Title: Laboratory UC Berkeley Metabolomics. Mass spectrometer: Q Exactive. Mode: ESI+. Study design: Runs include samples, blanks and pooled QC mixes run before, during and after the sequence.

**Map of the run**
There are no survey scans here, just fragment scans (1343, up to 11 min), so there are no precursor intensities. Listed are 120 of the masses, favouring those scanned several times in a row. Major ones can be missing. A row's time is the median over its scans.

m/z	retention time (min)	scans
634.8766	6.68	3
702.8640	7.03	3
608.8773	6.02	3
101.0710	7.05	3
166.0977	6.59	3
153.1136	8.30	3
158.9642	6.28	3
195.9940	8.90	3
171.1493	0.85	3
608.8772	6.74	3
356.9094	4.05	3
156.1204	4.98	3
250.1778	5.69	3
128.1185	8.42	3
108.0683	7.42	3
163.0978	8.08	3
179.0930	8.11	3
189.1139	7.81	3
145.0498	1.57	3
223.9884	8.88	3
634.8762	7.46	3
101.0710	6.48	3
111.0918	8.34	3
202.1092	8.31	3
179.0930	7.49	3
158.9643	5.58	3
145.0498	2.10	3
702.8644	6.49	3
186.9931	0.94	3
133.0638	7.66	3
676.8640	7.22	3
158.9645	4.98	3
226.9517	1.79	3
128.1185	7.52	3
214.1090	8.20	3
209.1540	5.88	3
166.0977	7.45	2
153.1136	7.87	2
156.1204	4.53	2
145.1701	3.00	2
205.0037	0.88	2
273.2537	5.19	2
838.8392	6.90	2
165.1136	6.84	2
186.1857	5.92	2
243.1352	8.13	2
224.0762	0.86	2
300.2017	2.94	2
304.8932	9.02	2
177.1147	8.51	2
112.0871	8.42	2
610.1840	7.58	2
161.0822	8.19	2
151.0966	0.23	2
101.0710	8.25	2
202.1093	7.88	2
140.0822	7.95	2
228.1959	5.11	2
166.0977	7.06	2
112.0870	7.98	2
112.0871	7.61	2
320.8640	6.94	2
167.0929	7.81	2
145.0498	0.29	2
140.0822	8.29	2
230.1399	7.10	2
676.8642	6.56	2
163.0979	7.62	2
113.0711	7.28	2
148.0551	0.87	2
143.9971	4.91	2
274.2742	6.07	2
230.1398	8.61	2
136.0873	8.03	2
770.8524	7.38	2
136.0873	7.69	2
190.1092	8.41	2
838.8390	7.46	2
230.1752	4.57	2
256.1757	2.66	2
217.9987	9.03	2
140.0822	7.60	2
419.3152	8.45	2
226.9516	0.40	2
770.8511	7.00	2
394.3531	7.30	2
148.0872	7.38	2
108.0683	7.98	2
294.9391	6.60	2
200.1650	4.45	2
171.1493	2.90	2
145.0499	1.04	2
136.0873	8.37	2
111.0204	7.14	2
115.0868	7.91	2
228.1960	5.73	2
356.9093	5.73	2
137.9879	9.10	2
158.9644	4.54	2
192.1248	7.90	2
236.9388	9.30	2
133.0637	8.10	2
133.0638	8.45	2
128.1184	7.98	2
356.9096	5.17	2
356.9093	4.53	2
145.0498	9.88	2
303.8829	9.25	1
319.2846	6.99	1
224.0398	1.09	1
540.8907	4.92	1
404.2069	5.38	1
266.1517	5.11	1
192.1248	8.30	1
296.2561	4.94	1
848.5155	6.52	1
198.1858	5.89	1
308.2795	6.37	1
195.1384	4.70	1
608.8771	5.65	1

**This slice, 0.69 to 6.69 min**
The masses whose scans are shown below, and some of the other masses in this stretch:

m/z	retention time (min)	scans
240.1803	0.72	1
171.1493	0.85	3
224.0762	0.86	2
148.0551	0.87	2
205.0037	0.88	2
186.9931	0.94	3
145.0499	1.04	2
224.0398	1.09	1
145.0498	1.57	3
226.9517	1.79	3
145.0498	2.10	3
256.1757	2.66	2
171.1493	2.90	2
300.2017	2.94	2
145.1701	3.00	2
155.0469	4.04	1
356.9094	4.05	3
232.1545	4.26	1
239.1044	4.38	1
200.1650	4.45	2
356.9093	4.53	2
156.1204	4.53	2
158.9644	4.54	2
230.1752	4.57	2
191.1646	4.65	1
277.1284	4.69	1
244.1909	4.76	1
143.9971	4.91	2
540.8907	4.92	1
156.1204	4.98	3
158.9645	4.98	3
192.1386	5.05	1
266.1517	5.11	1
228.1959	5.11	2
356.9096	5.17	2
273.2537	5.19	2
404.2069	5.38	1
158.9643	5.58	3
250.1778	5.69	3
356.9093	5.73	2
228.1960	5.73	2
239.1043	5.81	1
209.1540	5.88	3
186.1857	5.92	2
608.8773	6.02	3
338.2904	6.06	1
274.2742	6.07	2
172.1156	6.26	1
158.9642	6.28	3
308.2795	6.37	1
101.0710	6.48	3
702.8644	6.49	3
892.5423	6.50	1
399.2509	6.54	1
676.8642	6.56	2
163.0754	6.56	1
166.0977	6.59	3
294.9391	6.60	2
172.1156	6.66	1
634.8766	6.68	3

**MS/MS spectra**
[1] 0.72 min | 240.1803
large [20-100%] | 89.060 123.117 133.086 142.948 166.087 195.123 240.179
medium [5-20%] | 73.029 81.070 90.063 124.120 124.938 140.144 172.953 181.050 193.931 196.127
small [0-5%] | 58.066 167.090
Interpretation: The ion is C10H26NO5+. A better scan would help confirm this.

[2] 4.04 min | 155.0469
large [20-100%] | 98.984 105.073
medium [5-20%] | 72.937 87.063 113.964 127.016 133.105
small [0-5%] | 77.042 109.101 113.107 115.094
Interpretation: The ion is C4H12O4P+. Confidence 0.97. Class: Organic phosphoric acids and derivatives. May be an in-source fragment.
Assigned peaks: 127.016 = C2H8O4P+ loss of C2H4; 98.984 = H4O4P+ loss of C4H8

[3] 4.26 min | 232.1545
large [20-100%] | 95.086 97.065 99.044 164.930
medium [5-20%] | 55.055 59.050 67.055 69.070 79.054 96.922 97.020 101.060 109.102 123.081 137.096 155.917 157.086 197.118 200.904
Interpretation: Ion C11H22NO4+, likely [M+NH4]+ of C11H18O4; structure open. Confidence 0.92.
Assigned peaks: 197.118 = C11H17O3+ loss of H2O + NH3; 157.086 = C8H13O3+ loss of C3H9NO; 137.096 = C9H13O+; 123.081 = C8H11O+; 109.102 = C8H13+ loss of C3H9NO4; 101.060 = C5H9O2+ loss of C6H13NO2; 99.044 = C5H7O2+ loss of C6H15NO2; 97.065 = C6H9O+ loss of C5H13NO3; 95.086 = C7H11+ loss of C4H11NO4; 79.054 = C6H7+; 69.070 = C5H9+ loss of C6H13NO4; 67.055 = C5H7+ loss of C6H15NO4; 59.050 = C3H7O+ loss of C8H15NO3; 55.055 = C4H7+ loss of C7H15NO4

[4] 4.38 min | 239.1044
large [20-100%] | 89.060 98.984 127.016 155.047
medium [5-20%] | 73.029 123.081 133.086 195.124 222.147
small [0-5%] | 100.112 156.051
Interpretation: Ion C9H20O5P+, likely [M+H]+ of C9H19O5P; structure open. Confidence 0.97. Class: Organic phosphoric acids and derivatives.
Assigned peaks: 155.047 = C4H12O4P+ loss of C5H8O; 127.016 = C2H8O4P+ loss of C7H12O; 123.081 = C8H11O+; 98.984 = H4O4P+ loss of C9H16O; 89.060 = C4H9O2+ loss of C5H11O3P; 73.029 = C3H5O2+ loss of C6H15O3P
Structure candidates for C9H19O5P [M+H]+, most likely first: 0.13 CCOP(=O)(OCC)OCC=C(C)CO (in silico); 0.87 something else

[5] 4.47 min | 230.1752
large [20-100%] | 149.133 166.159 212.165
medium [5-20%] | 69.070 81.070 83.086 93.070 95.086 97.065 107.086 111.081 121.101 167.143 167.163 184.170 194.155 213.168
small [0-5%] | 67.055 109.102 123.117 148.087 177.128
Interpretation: Ion C12H24NO3+, likely [M+H]+ of C12H23NO3; structure open. Confidence 0.96. Class: Fatty Acyls.
Assigned peaks: 212.165 = C12H22NO2+ loss of H2O; 194.155 = C12H20NO+ loss of 2 H2O; 184.170 = C11H22NO+ loss of CH2O2; 177.128 = C12H17O+ loss of 2 H2O + NH3; 167.143 = C11H19O+ loss of CH5NO2; 166.159 = C11H20N+ loss of CH2O2 + H2O; 149.133 = C11H17+; 123.117 = C9H15+ loss of C3H9NO3; 121.101 = C9H13+; 111.081 = C7H11O+ loss of C5H13NO2; 109.102 = C8H13+ loss of C4H11NO3; 107.086 = C8H11+; 97.065 = C6H9O+ loss of C6H15NO2; 95.086 = C7H11+ loss of C5H13NO3; 93.070 = C7H9+; 83.086 = C6H11+ loss of C6H13NO3; 81.070 = C6H9+ loss of C6H15NO3; 69.070 = C5H9+ loss of C7H15NO3; 67.055 = C5H7+ loss of C7H17NO3
Structure candidates for C12H23NO3 [M+H]+, most likely first: 0.21 12-amino-12-oxododecanoic acid, NC(=O)CCCCCCCCCCC(=O)O (in silico); 0.79 something else

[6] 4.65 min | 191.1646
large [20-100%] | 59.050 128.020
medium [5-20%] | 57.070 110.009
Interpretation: Ion C10H23O3+, likely [M+H]+ of C10H22O3; structure open. Confidence 0.91. Class: Organooxygen compounds.
Assigned peaks: 59.050 = C3H7O+ loss of C7H16O2; 57.070 = C4H9+ loss of C6H14O3
Structure candidates for C10H22O3 [M+H]+, most likely first: 0.27 1-(1-butoxypropan-2-yloxy)propan-2-ol, CCCCOCC(C)OCC(C)O; 0.05 2-(2-butoxypropoxy)propan-1-ol, CCCCOC(C)COC(C)CO; 0.03 3-(3-butoxypropoxy)propan-1-ol, CCCCOCCCOCCCO (in silico); 0.03 1-(2-butoxypropoxy)propan-2-ol, CCCCOC(C)COCC(C)O; 0.62 something else

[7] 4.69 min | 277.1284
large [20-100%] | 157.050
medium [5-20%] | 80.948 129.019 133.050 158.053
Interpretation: [M+H]+, C12H20O7, CCOC(=O)CC(O)(CC(=O)OCC)C(=O)OCC, Triethyl citrate [level 2].
Assigned peaks: 157.050 = C7H9O4+ loss of C5H12O3; 133.050 = C5H9O4+ loss of C7H12O3; 129.019 = C5H5O4+ loss of C7H16O3

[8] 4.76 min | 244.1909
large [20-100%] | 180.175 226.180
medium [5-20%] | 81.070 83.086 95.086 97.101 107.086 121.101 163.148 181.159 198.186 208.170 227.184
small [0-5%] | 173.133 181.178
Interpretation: Ion C13H26NO3+, likely [M+H]+ of C13H25NO3; structure open. Confidence 0.98. Class: Fatty Acyls.
Assigned peaks: 226.180 = C13H24NO2+ loss of H2O; 208.170 = C13H22NO+ loss of 2 H2O; 198.186 = C12H24NO+ loss of CH2O2; 181.159 = C12H21O+ loss of CH5NO2; 180.175 = C12H22N+ loss of CH2O2 + H2O; 173.133 = C13H17+; 163.148 = C12H19+; 121.101 = C9H13+; 107.086 = C8H11+; 97.101 = C7H13+ loss of C6H13NO3; 95.086 = C7H11+ loss of C6H15NO3; 83.086 = C6H11+ loss of C7H15NO3; 81.070 = C6H9+ loss of C7H17NO3
Structure candidates for C13H25NO3 [M+H]+, most likely first: 0.21 13-amino-13-oxotridecanoic acid, NC(=O)CCCCCCCCCCCC(=O)O (in silico); 0.79 something else

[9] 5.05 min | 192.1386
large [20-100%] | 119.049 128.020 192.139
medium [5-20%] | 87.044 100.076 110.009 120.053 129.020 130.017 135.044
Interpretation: The ion is C12H18NO+. Confidence 1.00. Class: Benzene and substituted derivatives.
Assigned peaks: 192.139 = C12H18NO+ precursor; 119.049 = C8H7O+ loss of C4H11N; 100.076 = C5H10NO+ loss of C7H8

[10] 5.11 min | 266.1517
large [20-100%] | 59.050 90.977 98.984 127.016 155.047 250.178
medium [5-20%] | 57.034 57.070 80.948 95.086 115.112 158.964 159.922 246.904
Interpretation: The ion is C13H25KNO2+. Another ion of the same compound would help confirm this. Confidence 0.95.
Assigned peaks: 155.047 = C6H12KO2+ loss of C7H13N; 127.016 = C4H8KO2+ loss of C9H17N; 115.112 = C7H15O+ loss of C6H10KNO; 98.984 = C2H4KO2+ loss of C11H21N; 95.086 = C7H11+ loss of C6H14KNO2; 59.050 = C3H7O+; 57.070 = C4H9+; 57.034 = C3H5O+

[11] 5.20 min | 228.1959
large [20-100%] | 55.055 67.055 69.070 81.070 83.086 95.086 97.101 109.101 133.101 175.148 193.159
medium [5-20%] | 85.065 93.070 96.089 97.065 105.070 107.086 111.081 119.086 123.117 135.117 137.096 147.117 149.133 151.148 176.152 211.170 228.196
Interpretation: The ion is C13H26NO2+. Confidence 1.00. Class: Fatty Acyls.
Assigned peaks: 228.196 = C13H26NO2+ precursor; 211.170 = C13H23O2+ loss of NH3; 193.159 = C13H21O+ loss of H2O + NH3; 175.148 = C13H19+ loss of 2 H2O + NH3; 151.148 = C11H19+ loss of C2H7NO2; 149.133 = C11H17+; 147.117 = C11H15+; 135.117 = C10H15+; 133.101 = C10H13+; 123.117 = C9H15+ loss of C4H11NO2; 119.086 = C9H11+; 111.081 = C7H11O+ loss of C6H15NO; 109.101 = C8H13+ loss of C5H13NO2; 107.086 = C8H11+; 105.070 = C8H9+; 97.101 = C7H13+ loss of C6H13NO2; 97.065 = C6H9O+ loss of C7H17NO; 95.086 = C7H11+ loss of C6H15NO2; 93.070 = C7H9+; 85.065 = C5H9O+ loss of C8H17NO; 83.086 = C6H11+ loss of C7H15NO2; 81.070 = C6H9+ loss of C7H17NO2; 69.070 = C5H9+ loss of C8H17NO2; 67.055 = C5H7+ loss of C8H19NO2; 55.055 = C4H7+ loss of C9H19NO2

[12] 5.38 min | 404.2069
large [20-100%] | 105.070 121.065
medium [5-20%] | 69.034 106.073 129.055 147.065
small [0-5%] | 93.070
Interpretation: Ion C22H30NO6+, likely [M+NH4]+ of C22H26O6; structure open. Confidence 0.98.
Assigned peaks: 147.065 = C6H11O4+; 129.055 = C6H9O3+; 121.065 = C8H9O+; 105.070 = C8H9+; 93.070 = C7H9+; 69.034 = C4H5O+
Structure candidates for C22H26O6 [M+NH4]+, most likely first: 0.47 Cc1ccc(C2OC3COC(c4ccc(C)cc4)OC3C(C(O)CO)O2)cc1; 0.09 Cc1ccc(C2OCC(C(O)C(O)C3COC(c4ccc(C)cc4)O3)O2)cc1; 0.04 Cc1ccccc1C1OC2COC(c3ccccc3C)OC2C(C(O)CO)O1; 0.03 Cc1ccc(C2OCC(C3OC(c4ccc(C)cc4)OC3C(O)CO)O2)cc1; 0.37 something else

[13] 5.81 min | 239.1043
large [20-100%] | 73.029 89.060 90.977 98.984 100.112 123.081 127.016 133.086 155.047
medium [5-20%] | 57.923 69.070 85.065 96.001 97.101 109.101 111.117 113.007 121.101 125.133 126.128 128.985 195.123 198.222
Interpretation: Ion C9H20O5P+, likely [M+H]+ of C9H19O5P; structure open. Confidence 0.94.
Assigned peaks: 155.047 = C4H12O4P+ loss of C5H8O; 127.016 = C2H8O4P+ loss of C7H12O; 125.133 = C9H17+ loss of H3O5P; 123.081 = C8H11O+; 121.101 = C9H13+; 111.117 = C8H15+ loss of CH5O5P; 109.101 = C8H13+; 98.984 = H4O4P+ loss of C9H16O; 97.101 = C7H13+ loss of C2H7O5P; 89.060 = C4H9O2+ loss of C5H11O3P; 85.065 = C5H9O+ loss of C4H11O4P; 73.029 = C3H5O2+ loss of C6H15O3P; 69.070 = C5H9+ loss of C4H11O5P
Structure candidates for C9H19O5P [M+H]+, most likely first: 0.13 CCOP(=O)(OCC)OCC=C(C)CO (in silico); 0.87 something else

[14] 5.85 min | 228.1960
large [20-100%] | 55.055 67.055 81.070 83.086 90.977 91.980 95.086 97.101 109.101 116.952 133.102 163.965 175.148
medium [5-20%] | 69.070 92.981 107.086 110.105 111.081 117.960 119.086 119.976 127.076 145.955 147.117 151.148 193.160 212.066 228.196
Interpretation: The ion is C13H26NO2+. Confidence 1.00.
Assigned peaks: 228.196 = C13H26NO2+ precursor; 193.160 = C13H21O+ loss of H2O + NH3; 175.148 = C13H19+ loss of 2 H2O + NH3; 151.148 = C11H19+ loss of C2H7NO2; 147.117 = C11H15+; 133.102 = C10H13+; 127.076 = C7H11O2+ loss of C6H15N; 119.086 = C9H11+; 111.081 = C7H11O+ loss of C6H15NO; 109.101 = C8H13+ loss of C5H13NO2; 107.086 = C8H11+; 97.101 = C7H13+ loss of C6H13NO2; 95.086 = C7H11+ loss of C6H15NO2; 83.086 = C6H11+ loss of C7H15NO2; 81.070 = C6H9+ loss of C7H17NO2; 69.070 = C5H9+ loss of C8H17NO2; 67.055 = C5H7+ loss of C8H19NO2; 55.055 = C4H7+ loss of C9H19NO2

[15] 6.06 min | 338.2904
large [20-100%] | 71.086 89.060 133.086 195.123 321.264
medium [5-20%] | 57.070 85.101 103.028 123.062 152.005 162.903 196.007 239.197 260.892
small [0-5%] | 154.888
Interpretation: Ion C17H40NO5+, likely [M+NH4]+ of C17H36O5; structure open. Confidence 0.96. Class: Organooxygen compounds.
Assigned peaks: 321.264 = C17H37O5+ loss of NH3; 195.123 = C8H19O5+ loss of C9H21N; 85.101 = C6H13+; 71.086 = C5H11+; 57.070 = C4H9+
Structure candidates for C17H36O5 [M+NH4]+, most likely first: 0.29 2-[2-[2-(2-nonoxyethoxy)ethoxy]ethoxy]ethanol, CCCCCCCCCOCCOCCOCCOCCO; 0.18 2-[2-[2-[2-(7-methyloctoxy)ethoxy]ethoxy]ethoxy]ethanol, CC(C)CCCCCCOCCOCCOCCOCCO; 0.09 2-[2-[2-[2-(6-methyloctoxy)ethoxy]ethoxy]ethoxy]ethanol, CCC(C)CCCCCOCCOCCOCCOCCO; 0.44 something else

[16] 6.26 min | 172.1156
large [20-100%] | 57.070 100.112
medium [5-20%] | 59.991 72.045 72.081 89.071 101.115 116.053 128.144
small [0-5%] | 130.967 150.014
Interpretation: Ion C9H18NS+, likely [M+H]+ of C9H17NS; structure open. Confidence 0.98.
Assigned peaks: 128.144 = C8H18N+ loss of CS; 116.053 = C5H10NS+ loss of C4H8; 100.112 = C6H14N+ loss of C3H4S; 72.081 = C4H10N+ loss of C5H8S; 59.991 = CH2NS+ loss of C8H16; 57.070 = C4H9+ loss of C5H9NS
Structure candidates for C9H17NS [M+H]+, most likely first: 0.09 CC(C)CCCCCN=C=S (in silico); 0.05 1-isothiocyanatooctane, CCCCCCCCN=C=S; 0.86 something else

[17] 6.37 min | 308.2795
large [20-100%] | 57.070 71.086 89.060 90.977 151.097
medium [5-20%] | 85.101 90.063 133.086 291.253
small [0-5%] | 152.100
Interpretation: Ion C16H38NO4+, likely [M+NH4]+ of C16H34O4; structure open. Confidence 0.98. Class: Organooxygen compounds.
Assigned peaks: 291.253 = C16H35O4+ loss of NH3; 151.097 = C6H15O4+ loss of C10H23N; 85.101 = C6H13+; 71.086 = C5H11+; 57.070 = C4H9+
Structure candidates for C16H34O4 [M+NH4]+, most likely first: 0.49 2-[2-(2-decoxyethoxy)ethoxy]ethanol, CCCCCCCCCCOCCOCCOCCO; 0.14 2-[2-[2-(8-methylnonoxy)ethoxy]ethoxy]ethanol, CC(C)CCCCCCCOCCOCCOCCO; 0.06 2-[2-[2-(3-methylnonoxy)ethoxy]ethoxy]ethanol, CCCCCCC(C)CCOCCOCCOCCO; 0.04 2-[2-[2-(7-methylnonoxy)ethoxy]ethoxy]ethanol, CCC(C)CCCCCCOCCOCCOCCO; 0.27 something else

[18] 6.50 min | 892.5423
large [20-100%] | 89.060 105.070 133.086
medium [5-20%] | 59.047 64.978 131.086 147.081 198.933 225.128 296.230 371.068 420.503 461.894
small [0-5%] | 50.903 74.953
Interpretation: Ion C48H78NO14+, likely [M+NH4]+ of C48H74O14; structure open. Confidence 0.91. Class: Benzene and substituted derivatives.
Assigned peaks: 225.128 = C16H17O+; 147.081 = C10H11O+; 131.086 = C10H11+; 105.070 = C8H9+

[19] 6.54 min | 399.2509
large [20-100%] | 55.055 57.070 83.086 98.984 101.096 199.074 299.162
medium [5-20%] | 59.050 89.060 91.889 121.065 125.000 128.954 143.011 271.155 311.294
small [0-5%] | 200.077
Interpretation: Tri(butoxyethyl)phosphate, CCCCOCCOP(=O)(OCCOCCCC)OCCOCCCC; C18H39O7P, [M+H]+. No standard was run. Confidence 0.95. Class: Organic phosphoric acids and derivatives.
Assigned peaks: 299.162 = C12H28O6P+ (*OP(=O)(OCCOCCCC)OCCOCCCC); 199.074 = C6H16O5P+; 143.011 = C2H8O5P+; 125.000 = C2H6O4P+; 121.065 = C8H9O+; 101.096 = C6H13O+ (*CCOCCCC); 98.984 = H4O4P+; 89.060 = C4H9O2+; 83.086 = C6H11+; 59.050 = C3H7O+; 57.070 = C4H9+ (*CCCC); 55.055 = C4H7+
Structure candidates for C18H39O7P [M+H]+, most likely first: 0.95 Tri(butoxyethyl)phosphate, CCCCOCCOP(=O)(OCCOCCCC)OCCOCCCC; 0.05 something else

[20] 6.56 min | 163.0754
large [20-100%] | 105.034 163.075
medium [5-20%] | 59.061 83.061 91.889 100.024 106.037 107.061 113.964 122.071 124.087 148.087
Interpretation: The ion is C10H11O2+. May be an in-source fragment. Confidence 0.99.
Assigned peaks: 163.075 = C10H11O2+ precursor; 105.034 = C7H5O+ loss of C3H6O

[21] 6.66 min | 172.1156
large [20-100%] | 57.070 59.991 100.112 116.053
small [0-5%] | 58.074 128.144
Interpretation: Ion C9H18NS+, likely [M+H]+ of C9H17NS; structure open. Confidence 0.98. Class: Isothiocyanates.
Assigned peaks: 128.144 = C8H18N+ loss of CS; 116.053 = C5H10NS+ loss of C4H8; 100.112 = C6H14N+ loss of C3H4S; 59.991 = CH2NS+ loss of C8H16; 57.070 = C4H9+ loss of C5H9NS
Structure candidates for C9H17NS [M+H]+, most likely first: 0.11 2-isothiocyanato-2,4,4-trimethylpentane, CC(C)(C)CC(C)(C)N=C=S; 0.05 CC(C)CCCCCN=C=S (in silico); 0.05 1-isothiocyanato-2,4,4-trimethylpentane, CC(CN=C=S)CC(C)(C)C; 0.79 something else

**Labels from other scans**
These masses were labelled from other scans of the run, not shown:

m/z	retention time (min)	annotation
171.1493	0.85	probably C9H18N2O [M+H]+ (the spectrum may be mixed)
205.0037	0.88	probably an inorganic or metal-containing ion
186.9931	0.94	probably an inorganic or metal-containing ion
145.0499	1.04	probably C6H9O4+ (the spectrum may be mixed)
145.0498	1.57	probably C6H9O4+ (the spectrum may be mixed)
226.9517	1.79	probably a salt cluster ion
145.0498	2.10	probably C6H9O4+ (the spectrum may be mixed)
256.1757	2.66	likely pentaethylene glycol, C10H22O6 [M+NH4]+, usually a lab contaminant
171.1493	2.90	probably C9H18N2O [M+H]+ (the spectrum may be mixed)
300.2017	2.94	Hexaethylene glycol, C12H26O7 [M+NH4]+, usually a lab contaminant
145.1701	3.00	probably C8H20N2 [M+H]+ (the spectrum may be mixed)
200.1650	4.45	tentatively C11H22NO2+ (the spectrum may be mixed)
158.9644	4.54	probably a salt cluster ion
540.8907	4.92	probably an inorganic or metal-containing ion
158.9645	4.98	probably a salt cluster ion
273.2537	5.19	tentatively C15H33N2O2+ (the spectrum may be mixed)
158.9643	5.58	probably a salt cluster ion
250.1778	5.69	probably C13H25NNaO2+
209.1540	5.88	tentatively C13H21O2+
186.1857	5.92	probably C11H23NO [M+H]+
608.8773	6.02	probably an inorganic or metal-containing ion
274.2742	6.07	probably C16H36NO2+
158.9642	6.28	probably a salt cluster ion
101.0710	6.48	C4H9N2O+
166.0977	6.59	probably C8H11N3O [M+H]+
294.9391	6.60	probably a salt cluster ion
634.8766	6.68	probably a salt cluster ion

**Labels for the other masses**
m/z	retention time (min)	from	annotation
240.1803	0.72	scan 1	probably C10H26NO5+
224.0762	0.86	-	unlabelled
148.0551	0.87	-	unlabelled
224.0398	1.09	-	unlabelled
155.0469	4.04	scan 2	C4H12O4P+
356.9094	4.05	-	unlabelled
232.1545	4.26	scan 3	probably C11H18O4 [M+NH4]+
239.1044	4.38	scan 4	probably C9H19O5P [M+H]+
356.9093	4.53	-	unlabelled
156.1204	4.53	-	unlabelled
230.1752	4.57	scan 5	probably C12H23NO3 [M+H]+
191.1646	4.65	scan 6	probably C10H22O3 [M+H]+
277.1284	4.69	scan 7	putatively Triethyl citrate, C12H20O7 [M+H]+, usually a lab contaminant
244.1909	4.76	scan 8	probably C13H25NO3 [M+H]+
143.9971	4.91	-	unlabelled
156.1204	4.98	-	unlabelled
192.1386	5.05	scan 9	C12H18NO+
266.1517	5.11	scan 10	probably C13H25KNO2+
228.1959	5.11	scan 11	C13H26NO2+
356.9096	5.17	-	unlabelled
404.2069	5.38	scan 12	probably C22H26O6 [M+NH4]+
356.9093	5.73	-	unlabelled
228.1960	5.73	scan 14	C13H26NO2+
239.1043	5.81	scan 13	probably C9H19O5P [M+H]+
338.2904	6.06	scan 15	probably C17H36O5 [M+NH4]+
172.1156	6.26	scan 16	probably C9H17NS [M+H]+
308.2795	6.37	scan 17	probably C16H34O4 [M+NH4]+
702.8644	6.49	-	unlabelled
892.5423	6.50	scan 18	probably C48H74O14 [M+NH4]+
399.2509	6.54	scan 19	Tri(butoxyethyl)phosphate, C18H39O7P [M+H]+, usually a lab contaminant
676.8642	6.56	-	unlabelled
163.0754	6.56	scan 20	C10H11O2+
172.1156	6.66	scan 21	probably C9H17NS [M+H]+